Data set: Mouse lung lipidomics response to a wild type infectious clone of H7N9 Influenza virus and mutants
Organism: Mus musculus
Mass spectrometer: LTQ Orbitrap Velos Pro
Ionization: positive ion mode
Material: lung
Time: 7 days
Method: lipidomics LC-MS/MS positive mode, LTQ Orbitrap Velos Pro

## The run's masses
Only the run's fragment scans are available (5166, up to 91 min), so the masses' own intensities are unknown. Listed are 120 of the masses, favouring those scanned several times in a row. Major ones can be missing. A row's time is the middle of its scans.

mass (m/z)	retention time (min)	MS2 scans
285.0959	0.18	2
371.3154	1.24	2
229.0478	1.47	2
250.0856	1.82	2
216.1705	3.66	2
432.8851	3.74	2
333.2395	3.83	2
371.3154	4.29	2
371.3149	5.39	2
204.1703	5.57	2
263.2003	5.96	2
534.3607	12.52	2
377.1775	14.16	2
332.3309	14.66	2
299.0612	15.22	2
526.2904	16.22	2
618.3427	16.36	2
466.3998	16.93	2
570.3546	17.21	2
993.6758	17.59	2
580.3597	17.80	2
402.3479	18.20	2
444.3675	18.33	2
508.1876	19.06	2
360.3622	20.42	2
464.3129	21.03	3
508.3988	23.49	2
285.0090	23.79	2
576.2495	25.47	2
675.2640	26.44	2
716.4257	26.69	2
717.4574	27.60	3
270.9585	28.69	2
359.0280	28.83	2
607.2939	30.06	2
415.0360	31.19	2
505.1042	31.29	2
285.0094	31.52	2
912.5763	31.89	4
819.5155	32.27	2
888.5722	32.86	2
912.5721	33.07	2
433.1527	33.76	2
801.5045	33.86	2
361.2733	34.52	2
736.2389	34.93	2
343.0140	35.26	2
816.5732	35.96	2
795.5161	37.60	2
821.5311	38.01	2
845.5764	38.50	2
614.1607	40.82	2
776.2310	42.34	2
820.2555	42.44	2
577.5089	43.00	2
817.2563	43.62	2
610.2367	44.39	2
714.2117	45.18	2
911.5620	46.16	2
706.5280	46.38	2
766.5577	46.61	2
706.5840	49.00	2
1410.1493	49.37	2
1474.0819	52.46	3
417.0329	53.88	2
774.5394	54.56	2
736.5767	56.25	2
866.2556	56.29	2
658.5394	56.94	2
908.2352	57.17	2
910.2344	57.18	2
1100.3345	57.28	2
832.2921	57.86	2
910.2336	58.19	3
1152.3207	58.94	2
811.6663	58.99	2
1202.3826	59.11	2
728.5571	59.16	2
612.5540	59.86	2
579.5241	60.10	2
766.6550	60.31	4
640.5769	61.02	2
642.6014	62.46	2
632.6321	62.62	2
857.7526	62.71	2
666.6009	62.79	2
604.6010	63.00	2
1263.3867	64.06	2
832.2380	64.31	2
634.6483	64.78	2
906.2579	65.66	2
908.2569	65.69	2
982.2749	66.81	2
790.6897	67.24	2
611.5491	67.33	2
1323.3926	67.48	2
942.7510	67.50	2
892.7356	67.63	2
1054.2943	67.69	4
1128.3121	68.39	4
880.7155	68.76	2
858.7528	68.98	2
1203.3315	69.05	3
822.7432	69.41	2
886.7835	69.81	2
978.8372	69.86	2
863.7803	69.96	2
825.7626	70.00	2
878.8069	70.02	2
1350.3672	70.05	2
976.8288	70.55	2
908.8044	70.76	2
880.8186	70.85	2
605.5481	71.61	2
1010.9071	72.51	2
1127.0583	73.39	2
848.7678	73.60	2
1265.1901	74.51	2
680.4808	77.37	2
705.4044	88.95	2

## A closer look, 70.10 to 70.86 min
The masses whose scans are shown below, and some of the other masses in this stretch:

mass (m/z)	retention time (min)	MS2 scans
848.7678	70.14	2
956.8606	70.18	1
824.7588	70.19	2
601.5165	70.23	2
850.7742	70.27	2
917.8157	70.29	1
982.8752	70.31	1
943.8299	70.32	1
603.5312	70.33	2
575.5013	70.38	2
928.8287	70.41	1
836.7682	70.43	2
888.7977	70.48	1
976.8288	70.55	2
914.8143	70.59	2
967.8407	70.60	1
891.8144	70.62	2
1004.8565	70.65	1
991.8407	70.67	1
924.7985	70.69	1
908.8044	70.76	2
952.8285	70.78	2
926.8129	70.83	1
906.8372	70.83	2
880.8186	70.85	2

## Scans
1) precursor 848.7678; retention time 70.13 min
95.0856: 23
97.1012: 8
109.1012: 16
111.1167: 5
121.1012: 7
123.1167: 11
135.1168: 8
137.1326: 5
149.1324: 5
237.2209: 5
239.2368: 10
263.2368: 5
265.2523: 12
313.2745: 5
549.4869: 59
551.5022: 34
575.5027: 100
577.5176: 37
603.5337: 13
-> Lipid: TG 50:2 (C53H98O6, [M+NH4]+).
Peak assignments: 95.0856 C7H11+; 97.1012 C7H13+; 109.1012 C8H13+; 111.1167 C8H15+; 121.1012 C9H13+; 123.1167 C9H15+; 135.1168 C10H15+; 137.1326 C10H17+; 149.1324 C11H17+; 237.2209 C16H29O+; 239.2368 C16H31O+; 263.2368 C18H31O+; 265.2523 C18H33O+; 313.2745 C19H37O3+; 549.4869 C35H65O4+; 551.5022 C35H67O4+; 575.5027 C37H67O4+; 577.5176 C37H69O4+; 603.5337 C39H71O4+

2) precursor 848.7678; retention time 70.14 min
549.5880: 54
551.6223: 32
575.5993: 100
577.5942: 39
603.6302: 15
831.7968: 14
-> Composition C53H102NO6+; not identified further. (p = 0.98). Likely class: Glycerolipids. A better scan would help confirm this.
Peak assignments: 577.5942 C39H77O2+

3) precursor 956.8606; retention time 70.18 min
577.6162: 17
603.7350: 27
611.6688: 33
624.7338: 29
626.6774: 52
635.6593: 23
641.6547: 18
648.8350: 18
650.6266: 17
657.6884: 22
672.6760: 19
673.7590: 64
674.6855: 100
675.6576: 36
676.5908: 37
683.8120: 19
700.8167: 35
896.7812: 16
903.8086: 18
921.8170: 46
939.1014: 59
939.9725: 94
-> Best ion formula, uncertain: C61H114NO6+.

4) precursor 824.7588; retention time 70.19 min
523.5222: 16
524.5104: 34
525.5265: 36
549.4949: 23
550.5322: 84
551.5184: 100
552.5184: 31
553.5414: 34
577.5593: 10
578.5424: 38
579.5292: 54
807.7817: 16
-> Best ion formula, uncertain: C51H100NO6+. What was isolated is the M+2 isotope of that ion.

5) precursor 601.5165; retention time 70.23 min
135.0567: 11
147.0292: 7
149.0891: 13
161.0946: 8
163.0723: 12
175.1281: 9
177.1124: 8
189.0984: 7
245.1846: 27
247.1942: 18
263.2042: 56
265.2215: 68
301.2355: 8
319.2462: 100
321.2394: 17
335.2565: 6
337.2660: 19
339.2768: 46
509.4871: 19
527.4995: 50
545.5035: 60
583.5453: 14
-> Best ion formula, uncertain: C39H69O4+. A better scan would help confirm this. Much of the strong signal is not assigned to this ion.

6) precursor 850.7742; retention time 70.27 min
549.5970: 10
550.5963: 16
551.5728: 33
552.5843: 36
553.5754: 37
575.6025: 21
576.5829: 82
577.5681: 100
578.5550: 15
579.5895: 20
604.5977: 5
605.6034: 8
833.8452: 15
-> Best ion formula, uncertain: C53H102NO6+. What was isolated is the M+2 isotope of that ion.

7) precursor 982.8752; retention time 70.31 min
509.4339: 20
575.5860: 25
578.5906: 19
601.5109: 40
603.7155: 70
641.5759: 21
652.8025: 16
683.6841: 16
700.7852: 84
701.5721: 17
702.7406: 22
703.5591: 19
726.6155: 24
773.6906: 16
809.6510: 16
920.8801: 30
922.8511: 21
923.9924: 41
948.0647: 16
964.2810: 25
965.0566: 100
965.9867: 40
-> Best ion formula, uncertain: C63H116NO6+.

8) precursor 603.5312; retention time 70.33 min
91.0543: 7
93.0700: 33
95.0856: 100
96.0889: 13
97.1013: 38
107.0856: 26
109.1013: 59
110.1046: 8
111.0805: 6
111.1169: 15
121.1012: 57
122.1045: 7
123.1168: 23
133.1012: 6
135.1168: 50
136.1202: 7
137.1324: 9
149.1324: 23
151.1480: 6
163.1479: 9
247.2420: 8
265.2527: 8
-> Composition C39H71O4+; not identified further. (p = 1.00). Likely class: Glycerolipids.
Peak assignments: 91.0543 C7H7+; 93.0700 C7H9+; 95.0856 C7H11+; 97.1013 C7H13+; 107.0856 C8H11+; 109.1013 C8H13+; 111.0805 C7H11O+; 111.1169 C8H15+; 121.1012 C9H13+; 123.1168 C9H15+; 133.1012 C10H13+; 135.1168 C10H15+; 137.1324 C10H17+; 149.1324 C11H17+; 151.1480 C11H19+; 163.1479 C12H19+; 247.2420 C18H31+; 265.2527 C18H33O+

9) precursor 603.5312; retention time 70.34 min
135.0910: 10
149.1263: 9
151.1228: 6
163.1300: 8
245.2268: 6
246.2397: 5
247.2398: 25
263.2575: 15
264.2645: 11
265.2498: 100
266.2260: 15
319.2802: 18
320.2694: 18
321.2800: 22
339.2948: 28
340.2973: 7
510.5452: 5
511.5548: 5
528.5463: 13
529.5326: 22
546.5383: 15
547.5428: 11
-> Composition C39H71O4+; not identified further. A better scan would help confirm this.

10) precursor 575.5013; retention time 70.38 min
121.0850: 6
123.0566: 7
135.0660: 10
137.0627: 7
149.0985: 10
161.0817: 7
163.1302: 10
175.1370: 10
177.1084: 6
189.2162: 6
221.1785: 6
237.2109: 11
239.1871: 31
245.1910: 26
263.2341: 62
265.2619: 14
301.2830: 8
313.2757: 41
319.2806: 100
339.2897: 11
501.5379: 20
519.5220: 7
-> Best ion formula, uncertain: C37H67O4+.

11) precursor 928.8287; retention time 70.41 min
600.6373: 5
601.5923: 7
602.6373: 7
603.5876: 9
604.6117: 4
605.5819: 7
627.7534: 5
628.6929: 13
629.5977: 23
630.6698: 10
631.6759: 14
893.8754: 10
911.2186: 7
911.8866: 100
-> Best ion formula, uncertain: C59H110NO6+. Much of the strong signal is not assigned to this ion.

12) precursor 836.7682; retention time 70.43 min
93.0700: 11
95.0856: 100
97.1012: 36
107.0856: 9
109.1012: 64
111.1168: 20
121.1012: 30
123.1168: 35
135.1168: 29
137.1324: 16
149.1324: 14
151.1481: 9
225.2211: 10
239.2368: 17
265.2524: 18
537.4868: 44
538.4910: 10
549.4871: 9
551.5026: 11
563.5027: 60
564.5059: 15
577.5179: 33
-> [M+NH4]+ of TG 49:1, C52H98O6 (rule-based lipid annotation).
Peak assignments: 93.0700 C7H9+; 95.0856 C7H11+; 97.1012 C7H13+; 107.0856 C8H11+; 109.1012 C8H13+; 111.1168 C8H15+; 121.1012 C9H13+; 123.1168 C9H15+; 135.1168 C10H15+; 137.1324 C10H17+; 149.1324 C11H17+; 151.1481 C11H19+; 225.2211 C15H29O+; 239.2368 C16H31O+; 265.2524 C18H33O+; 537.4868 C34H65O4+; 549.4871 C35H65O4+; 551.5026 C35H67O4+; 563.5027 C36H67O4+; 577.5179 C37H69O4+

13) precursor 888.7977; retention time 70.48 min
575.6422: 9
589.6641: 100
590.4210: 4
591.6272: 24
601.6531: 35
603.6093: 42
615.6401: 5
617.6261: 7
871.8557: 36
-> Best ion formula, uncertain: C56H106NO6+. (p = 0.79).
Peak assignments: 589.6641 C42H85+; 603.6093 C41H79O2+

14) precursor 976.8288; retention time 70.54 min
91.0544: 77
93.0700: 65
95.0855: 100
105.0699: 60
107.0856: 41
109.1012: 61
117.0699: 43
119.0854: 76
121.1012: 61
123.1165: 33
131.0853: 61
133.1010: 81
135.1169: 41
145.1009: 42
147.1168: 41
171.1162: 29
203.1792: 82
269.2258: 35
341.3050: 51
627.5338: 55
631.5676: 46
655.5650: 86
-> Level 3: TG 60:8 | C63H106O6 | [M+NH4]+. Only the total of carbons and double bonds is known.
Peak assignments: 91.0544 C7H7+; 93.0700 C7H9+; 95.0855 C7H11+; 105.0699 C8H9+; 107.0856 C8H11+; 109.1012 C8H13+; 117.0699 C9H9+; 119.0854 C9H11+; 121.1012 C9H13+; 123.1165 C9H15+; 131.0853 C10H11+; 133.1010 C10H13+; 135.1169 C10H15+; 145.1009 C11H13+; 147.1168 C11H15+; 171.1162 C13H15+; 203.1792 C15H23+; 269.2258 C20H29+; 341.3050 C21H41O3+; 627.5338 C41H71O4+; 631.5676 C41H75O4+; 655.5650 C43H75O4+

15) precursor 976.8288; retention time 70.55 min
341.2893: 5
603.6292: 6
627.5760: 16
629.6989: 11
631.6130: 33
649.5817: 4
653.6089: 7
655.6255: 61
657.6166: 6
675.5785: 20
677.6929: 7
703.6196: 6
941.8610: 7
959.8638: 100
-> Best ion formula, uncertain: C63H110NO6+.

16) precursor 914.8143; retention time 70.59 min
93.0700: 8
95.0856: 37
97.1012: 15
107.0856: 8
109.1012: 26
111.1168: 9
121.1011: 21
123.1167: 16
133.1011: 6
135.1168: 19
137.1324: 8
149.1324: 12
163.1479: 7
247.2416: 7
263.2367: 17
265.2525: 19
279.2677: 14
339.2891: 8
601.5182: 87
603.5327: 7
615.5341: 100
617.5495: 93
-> [M+NH4]+ of TG 55:4, C58H104O6 (rule-based lipid annotation).
Peak assignments: 93.0700 C7H9+; 95.0856 C7H11+; 97.1012 C7H13+; 107.0856 C8H11+; 109.1012 C8H13+; 111.1168 C8H15+; 121.1011 C9H13+; 123.1167 C9H15+; 133.1011 C10H13+; 135.1168 C10H15+; 137.1324 C10H17+; 149.1324 C11H17+; 163.1479 C12H19+; 247.2416 C18H31+; 263.2367 C18H31O+; 265.2525 C18H33O+; 279.2677 C19H35O+; 339.2891 C21H39O3+; 601.5182 C39H69O4+; 603.5327 C39H71O4+; 615.5341 C40H71O4+; 617.5495 C40H73O4+

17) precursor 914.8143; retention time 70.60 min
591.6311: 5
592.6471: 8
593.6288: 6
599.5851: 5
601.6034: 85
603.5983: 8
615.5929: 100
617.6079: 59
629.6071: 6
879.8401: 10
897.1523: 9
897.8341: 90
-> Composition C58H108NO6+; not identified further. A better scan would help confirm this.

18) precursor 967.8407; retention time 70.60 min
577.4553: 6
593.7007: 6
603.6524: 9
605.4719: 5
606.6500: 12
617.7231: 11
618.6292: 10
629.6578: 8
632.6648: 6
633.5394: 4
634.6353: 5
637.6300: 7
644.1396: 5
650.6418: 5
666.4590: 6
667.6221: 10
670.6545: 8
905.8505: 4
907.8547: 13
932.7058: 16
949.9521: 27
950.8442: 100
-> Best ion formula, uncertain: C61H111N2O6+. This ion alone may not settle the call. (p = 0.71).
Peak assignments: 577.4553 C34H61N2O5+; 603.6524 C41H83N2+; 629.6578 C44H85O+; 637.6300 C45H81O+; 650.6418 C42H84NO3+; 667.6221 C42H83O5+; 950.8442 C61H110N2O5+•

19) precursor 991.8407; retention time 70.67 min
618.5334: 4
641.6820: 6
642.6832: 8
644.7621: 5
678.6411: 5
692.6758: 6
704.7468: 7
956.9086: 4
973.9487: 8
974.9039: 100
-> Best ion formula, uncertain: C63H111N2O6+. This ion alone may not settle the call. Much of the strong signal is not assigned to this ion.

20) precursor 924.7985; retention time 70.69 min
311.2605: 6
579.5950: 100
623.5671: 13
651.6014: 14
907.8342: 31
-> Best ion formula, uncertain: C59H106NO6+. A better scan would help confirm this. (p = 0.72)

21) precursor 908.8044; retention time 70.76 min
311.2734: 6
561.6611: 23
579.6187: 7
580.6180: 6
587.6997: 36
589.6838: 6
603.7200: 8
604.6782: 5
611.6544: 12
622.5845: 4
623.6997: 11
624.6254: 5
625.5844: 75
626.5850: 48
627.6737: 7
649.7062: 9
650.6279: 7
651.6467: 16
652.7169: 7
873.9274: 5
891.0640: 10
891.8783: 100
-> Best ion formula, uncertain: C59H106NO5+. This ion alone may not settle the call.

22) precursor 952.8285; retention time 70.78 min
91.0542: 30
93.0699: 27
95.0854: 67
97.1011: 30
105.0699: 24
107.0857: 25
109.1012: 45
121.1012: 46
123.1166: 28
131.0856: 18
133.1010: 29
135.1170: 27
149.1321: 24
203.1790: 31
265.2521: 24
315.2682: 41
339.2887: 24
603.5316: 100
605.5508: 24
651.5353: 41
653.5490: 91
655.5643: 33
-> triacylglycerol; TG 58:6; C61H106O6; [M+NH4]+.
Peak assignments: 91.0542 C7H7+; 93.0699 C7H9+; 95.0854 C7H11+; 97.1011 C7H13+; 105.0699 C8H9+; 107.0857 C8H11+; 109.1012 C8H13+; 121.1012 C9H13+; 123.1166 C9H15+; 131.0856 C10H11+; 133.1010 C10H13+; 135.1170 C10H15+; 149.1321 C11H17+; 203.1790 C15H23+; 265.2521 C18H33O+; 315.2682 C22H35O+; 339.2887 C21H39O3+; 605.5508 C39H73O4+; 651.5353 C43H71O4+; 653.5490 C43H73O4+; 655.5643 C43H75O4+

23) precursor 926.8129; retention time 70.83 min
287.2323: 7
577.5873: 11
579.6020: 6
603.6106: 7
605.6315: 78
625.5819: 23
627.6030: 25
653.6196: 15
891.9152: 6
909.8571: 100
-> Best ion formula, uncertain: C59H108NO6+.

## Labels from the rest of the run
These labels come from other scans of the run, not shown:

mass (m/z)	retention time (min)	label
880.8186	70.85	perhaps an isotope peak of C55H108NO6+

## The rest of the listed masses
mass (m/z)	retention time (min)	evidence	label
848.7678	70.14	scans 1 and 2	TG 50:2, C53H98O6 [M+NH4]+
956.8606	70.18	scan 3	tentatively C61H114NO6+
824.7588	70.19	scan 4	perhaps an isotope peak of C51H100NO6+
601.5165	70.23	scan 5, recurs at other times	tentatively C39H69O4+ (the spectrum may be mixed) (perhaps background, or a peak's tail)
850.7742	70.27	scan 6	perhaps an isotope peak of C53H102NO6+
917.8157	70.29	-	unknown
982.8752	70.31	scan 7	tentatively C63H116NO6+
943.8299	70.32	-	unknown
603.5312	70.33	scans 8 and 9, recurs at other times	C39H71O4+ (perhaps background, or a peak's tail)
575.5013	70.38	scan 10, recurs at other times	tentatively C37H67O4+ (perhaps background, or a peak's tail)
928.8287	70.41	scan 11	tentatively C59H110NO6+ (the spectrum may be mixed)
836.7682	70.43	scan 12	TG 49:1, C52H98O6 [M+NH4]+
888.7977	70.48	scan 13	tentatively C56H106NO6+
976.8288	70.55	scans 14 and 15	TG 60:8, C63H106O6 [M+NH4]+
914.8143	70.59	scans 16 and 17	TG 55:4, C58H104O6 [M+NH4]+
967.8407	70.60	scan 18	tentatively C61H111N2O6+
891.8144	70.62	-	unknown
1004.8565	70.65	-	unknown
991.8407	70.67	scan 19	tentatively C63H111N2O6+ (the spectrum may be mixed)
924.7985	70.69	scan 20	tentatively C59H106NO6+
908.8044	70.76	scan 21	tentatively C59H106NO5+
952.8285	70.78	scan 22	TG 58:6, C61H106O6 [M+NH4]+
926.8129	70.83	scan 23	tentatively C59H108NO6+
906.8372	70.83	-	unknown